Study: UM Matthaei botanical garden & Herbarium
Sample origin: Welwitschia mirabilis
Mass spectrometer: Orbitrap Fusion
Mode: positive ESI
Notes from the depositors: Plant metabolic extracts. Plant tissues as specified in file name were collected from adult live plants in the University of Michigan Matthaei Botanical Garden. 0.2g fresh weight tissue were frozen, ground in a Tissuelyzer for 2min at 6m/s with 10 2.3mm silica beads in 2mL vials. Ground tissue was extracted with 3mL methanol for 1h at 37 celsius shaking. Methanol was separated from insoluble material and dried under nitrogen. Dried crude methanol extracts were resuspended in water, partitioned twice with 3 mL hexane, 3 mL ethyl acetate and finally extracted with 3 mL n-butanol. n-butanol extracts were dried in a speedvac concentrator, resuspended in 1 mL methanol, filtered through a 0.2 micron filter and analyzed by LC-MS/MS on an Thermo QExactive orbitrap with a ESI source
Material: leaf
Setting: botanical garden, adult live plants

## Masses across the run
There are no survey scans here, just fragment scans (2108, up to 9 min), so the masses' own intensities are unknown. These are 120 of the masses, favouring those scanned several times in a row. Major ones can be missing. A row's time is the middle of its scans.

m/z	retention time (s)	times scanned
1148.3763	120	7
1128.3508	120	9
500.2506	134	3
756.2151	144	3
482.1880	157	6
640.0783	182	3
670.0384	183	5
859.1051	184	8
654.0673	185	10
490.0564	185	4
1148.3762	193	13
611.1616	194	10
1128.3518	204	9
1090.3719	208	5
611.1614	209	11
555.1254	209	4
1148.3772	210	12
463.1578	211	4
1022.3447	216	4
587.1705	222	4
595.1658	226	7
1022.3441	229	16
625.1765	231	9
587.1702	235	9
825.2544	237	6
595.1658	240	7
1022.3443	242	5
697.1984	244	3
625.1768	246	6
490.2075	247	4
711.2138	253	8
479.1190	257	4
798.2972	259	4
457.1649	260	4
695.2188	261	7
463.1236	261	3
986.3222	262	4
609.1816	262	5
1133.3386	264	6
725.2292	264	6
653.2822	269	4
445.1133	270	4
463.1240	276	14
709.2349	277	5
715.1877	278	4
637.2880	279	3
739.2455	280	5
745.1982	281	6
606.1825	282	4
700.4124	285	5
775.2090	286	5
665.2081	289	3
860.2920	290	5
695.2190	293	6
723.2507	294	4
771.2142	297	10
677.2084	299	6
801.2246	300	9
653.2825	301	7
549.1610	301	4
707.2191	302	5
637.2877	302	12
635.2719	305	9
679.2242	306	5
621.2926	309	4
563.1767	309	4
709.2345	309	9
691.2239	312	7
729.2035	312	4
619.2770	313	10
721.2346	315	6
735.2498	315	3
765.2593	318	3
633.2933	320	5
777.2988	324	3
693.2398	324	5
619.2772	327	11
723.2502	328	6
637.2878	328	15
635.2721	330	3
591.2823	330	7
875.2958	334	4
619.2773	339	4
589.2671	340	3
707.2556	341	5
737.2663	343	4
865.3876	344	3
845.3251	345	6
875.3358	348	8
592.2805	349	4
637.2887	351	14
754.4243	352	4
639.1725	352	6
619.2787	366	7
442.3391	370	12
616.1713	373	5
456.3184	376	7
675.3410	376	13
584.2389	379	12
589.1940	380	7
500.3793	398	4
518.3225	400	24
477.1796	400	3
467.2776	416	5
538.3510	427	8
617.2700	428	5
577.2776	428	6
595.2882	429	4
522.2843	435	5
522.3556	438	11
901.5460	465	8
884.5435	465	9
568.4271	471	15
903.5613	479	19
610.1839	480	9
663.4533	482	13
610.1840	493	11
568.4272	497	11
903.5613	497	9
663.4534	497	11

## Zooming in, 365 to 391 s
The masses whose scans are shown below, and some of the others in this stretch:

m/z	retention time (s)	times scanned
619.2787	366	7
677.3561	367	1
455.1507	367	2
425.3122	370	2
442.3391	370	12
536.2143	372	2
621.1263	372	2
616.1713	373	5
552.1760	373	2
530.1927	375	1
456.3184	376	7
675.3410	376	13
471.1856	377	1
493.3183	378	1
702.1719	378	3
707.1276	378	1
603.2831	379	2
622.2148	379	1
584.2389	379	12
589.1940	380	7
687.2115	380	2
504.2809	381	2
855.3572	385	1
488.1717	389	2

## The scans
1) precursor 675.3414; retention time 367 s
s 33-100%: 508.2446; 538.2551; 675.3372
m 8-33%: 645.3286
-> Precursor loses CH2O to 645.3286.

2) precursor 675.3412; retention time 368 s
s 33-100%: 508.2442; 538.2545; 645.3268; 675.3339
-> Tentative formulas, best first: C36H51O12+, score 0.10.

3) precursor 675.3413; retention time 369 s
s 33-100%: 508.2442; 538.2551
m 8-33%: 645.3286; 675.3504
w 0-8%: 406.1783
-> Precursor loses CH2O to 645.3286.

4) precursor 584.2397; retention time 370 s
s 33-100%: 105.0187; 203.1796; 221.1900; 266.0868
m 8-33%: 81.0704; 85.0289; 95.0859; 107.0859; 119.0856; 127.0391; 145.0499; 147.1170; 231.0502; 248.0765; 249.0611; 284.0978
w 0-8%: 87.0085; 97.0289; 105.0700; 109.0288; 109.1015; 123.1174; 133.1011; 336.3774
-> Best ion formula, uncertain: C24H42NO13S+. Confidence 0.82.
Peak assignments:
  81.0704: C6H9+
  85.0289: C4H5O2+
  87.0085: C3H3O3+
  95.0859: C7H11+
  97.0289: C5H5O2+
  105.0187: C3H5O4+
  105.0700: C8H9+
  107.0859: C8H11+
  109.0288: C6H5O2+
  109.1015: C8H13+
  119.0856: C9H11+
  123.1174: C9H15+
  127.0391: C6H7O3+
  133.1011: C10H13+
  145.0499: C6H9O4+
  147.1170: C11H15+
  203.1796: C15H23+
  221.1900: C15H25O+
  231.0502: C9H11O7+
  248.0765: C9H14NO7+
  249.0611: C9H13O8+
  266.0868: C9H16NO8+
  284.0978: C9H18NO9+

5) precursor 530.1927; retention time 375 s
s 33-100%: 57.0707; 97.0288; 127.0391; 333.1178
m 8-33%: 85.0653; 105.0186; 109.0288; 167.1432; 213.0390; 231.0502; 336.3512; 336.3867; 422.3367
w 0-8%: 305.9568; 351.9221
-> Fragments with one fitting formula: 167.1432 C11H19O+, 109.0288 C6H5O2+, 105.0186 C3H5O4+, 97.0288 C5H5O2+, 85.0653 C5H9O+, 57.0707 C4H9+.

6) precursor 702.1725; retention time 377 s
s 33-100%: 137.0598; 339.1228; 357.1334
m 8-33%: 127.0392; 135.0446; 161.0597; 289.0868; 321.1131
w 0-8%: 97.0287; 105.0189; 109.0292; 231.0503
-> Tentative formulas, best first: C25H36NO22+, score 0.75. Under C25H36NO22+: fragment formulas: 357.1334 C20H21O6+, 339.1228 C20H19O5+, 321.1131 C20H17O4+, 289.0868 C19H13O3+, 231.0503 C9H11O7+, 161.0597 C10H9O2+, 137.0598 C8H9O2+, 135.0446 C8H7O2+, 127.0392 C6H7O3+, 109.0292 C6H5O2+, 105.0189 C3H5O4+, 97.0287 C5H5O2+.

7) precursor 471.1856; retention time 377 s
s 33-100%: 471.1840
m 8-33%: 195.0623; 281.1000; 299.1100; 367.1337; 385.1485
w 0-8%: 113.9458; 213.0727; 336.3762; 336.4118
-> Likely CC(O)CC(=O)OC(C)CC(=O)OC(C)CC(=O)OC(C)CC(=O)OC(C)CC(=O)O (C20H32O11, [M+Na]+). Confidence 0.78. Class: Carboxylic acids and derivatives.
Candidates for C20H32O11 [M+Na]+, with the chance of each:
  CC(O)CC(=O)OC(C)CC(=O)OC(C)CC(=O)OC(C)CC(=O)OC(C)CC(=O)O (0.78)
  something else (0.22)
Peak assignments:
  195.0623: C8H12NaO4+
  213.0727: C8H14NaO5+
  281.1000: C12H18NaO6+
  299.1100: C12H20NaO7+
  471.1840: precursor

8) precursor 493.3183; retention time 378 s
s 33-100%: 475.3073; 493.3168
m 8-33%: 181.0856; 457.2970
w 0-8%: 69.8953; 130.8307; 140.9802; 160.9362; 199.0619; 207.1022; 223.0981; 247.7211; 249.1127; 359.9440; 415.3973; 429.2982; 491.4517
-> Tentative formulas, best first: C29H41N4O3+, score 0.35. Precursor loses H2O to 475.3073, 2 H2O to 457.2970.

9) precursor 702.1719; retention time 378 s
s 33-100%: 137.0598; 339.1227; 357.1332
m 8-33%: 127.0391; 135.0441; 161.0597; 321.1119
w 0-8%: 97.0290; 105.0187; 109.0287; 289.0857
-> Tentative formulas, best first: C25H36NO22+, score 0.62. Under C25H36NO22+: fragments: 357.1332 C20H21O6+, 339.1227 C20H19O5+, 321.1119 C20H17O4+, 289.0857 C19H13O3+, 161.0597 C10H9O2+, 137.0598 C8H9O2+, 135.0441 C8H7O2+, 127.0391 C6H7O3+, 109.0287 C6H5O2+, 105.0187 C3H5O4+, 97.0290 C5H5O2+.

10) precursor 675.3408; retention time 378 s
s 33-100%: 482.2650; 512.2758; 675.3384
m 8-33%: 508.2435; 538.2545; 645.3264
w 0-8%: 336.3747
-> Tentative formulas, best first: C36H51O12+, score 0.14.

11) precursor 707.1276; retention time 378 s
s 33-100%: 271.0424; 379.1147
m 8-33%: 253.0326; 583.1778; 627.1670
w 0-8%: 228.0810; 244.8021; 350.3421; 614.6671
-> Best ion formula, uncertain: C29H32NaO17S+. Confidence 0.51.
Peak assignments:
  583.1778: C28H32NaO12+
  627.1670: C29H32NaO14+ (loss of SO3)

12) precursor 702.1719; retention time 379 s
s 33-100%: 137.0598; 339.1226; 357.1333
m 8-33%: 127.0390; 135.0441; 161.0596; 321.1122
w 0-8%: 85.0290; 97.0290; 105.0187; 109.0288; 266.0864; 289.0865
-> Tentative formulas, best first: C25H36NO22+, score 0.63. Under C25H36NO22+: assigned product ions: 357.1333 C20H21O6+, 339.1226 C20H19O5+, 321.1122 C20H17O4+, 289.0865 C19H13O3+, 266.0864 C9H16NO8+, 161.0596 C10H9O2+, 137.0598 C8H9O2+, 135.0441 C8H7O2+, 127.0390 C6H7O3+, 109.0288 C6H5O2+, 105.0187 C3H5O4+, 97.0290 C5H5O2+, 85.0290 C4H5O2+.

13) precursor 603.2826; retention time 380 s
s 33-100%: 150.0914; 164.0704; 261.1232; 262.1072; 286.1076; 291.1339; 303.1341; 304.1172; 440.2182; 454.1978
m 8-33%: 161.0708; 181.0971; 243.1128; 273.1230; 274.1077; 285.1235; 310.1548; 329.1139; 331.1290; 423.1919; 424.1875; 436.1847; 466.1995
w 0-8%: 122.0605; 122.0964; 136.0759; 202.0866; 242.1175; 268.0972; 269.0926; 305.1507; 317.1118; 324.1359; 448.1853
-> Ion formula C33H39N4O7+; adduct and structure open. Confidence 0.93.
Peak assignments:
  122.0605: C7H8NO+
  122.0964: C8H12N+
  136.0759: C8H10NO+
  150.0914: C9H12NO+
  161.0708: C9H9N2O+
  164.0704: C9H10NO2+
  181.0971: C9H13N2O2+
  202.0866: C12H12NO2+
  242.1175: C15H16NO2+
  243.1128: C14H15N2O2+
  261.1232: C14H17N2O3+
  262.1072: C14H16NO4+
  268.0972: C16H14NO3+
  269.0926: C15H13N2O3+
  273.1230: C15H17N2O3+
  274.1077: C15H16NO4+
  285.1235: C16H17N2O3+
  286.1076: C16H16NO4+
  291.1339: C15H19N2O4+
  303.1341: C16H19N2O4+
  304.1172: C16H18NO5+
  305.1507: C16H21N2O4+
  310.1548: C18H20N3O2+
  317.1118: C16H17N2O5+
  329.1139: C17H17N2O5+
  331.1290: C17H19N2O5+
  423.1919: C24H27N2O5+
  424.1875: C23H26N3O5+
  440.2182: C24H30N3O5+
  448.1853: C25H26N3O5+
  454.1978: C24H28N3O6+

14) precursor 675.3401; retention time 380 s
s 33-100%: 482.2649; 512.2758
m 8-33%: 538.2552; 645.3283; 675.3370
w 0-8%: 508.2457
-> Tentative formulas, best first: C36H51O12+, score 0.26. Precursor loses CH2O to 645.3283.

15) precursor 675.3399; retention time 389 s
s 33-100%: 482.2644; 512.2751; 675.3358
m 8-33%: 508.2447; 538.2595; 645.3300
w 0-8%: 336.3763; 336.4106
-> Tentative formulas, best first: C36H51O12+, score 0.28. Precursor loses CH2O to 645.3300.

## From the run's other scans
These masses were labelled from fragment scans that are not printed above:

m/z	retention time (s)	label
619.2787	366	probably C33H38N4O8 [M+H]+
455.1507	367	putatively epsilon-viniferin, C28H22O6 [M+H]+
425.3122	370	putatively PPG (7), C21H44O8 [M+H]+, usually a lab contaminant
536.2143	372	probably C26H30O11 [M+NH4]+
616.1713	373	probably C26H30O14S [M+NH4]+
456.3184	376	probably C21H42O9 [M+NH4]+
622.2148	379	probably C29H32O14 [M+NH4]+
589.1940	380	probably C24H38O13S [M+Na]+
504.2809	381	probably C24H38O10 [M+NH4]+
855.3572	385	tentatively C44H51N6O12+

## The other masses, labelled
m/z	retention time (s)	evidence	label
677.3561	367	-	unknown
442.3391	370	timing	probably [M+NH4]+ of the molecule that gives 425.3122 (putatively PPG (7)), usually a lab contaminant
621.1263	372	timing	probably [M+Na]+ of the molecule that gives 616.1713 (C26H30O14S)
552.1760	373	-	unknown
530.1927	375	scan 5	unknown
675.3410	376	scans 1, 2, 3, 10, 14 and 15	unknown
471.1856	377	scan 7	likely CC(O)CC(=O)OC(C)CC(=O)OC(C)CC(=O)OC(C)CC(=O)OC(C)CC(=O)O, C20H32O11 [M+Na]+
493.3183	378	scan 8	unknown
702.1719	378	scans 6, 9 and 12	unknown
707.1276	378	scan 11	tentatively C29H32NaO17S+
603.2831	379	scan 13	C33H39N4O7+
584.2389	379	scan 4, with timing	probably [M+NH4]+ of the molecule that gives 589.1940 (C24H38O13S)
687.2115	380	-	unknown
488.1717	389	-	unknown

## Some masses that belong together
- At 370 s, 2 masses probably come from one molecule, putatively PPG (7) (C21H44O8), usually a lab contaminant: 425.3122 [M+H]+ and 442.3391 [M+NH4]+.
- At 373 s, 2 masses probably come from one molecule, C26H30O14S: 616.1713 [M+NH4]+ and 621.1263 [M+Na]+.
- At 380 s, 2 masses probably come from one molecule, C24H38O13S: 589.1940 [M+Na]+ and 584.2389 [M+NH4]+.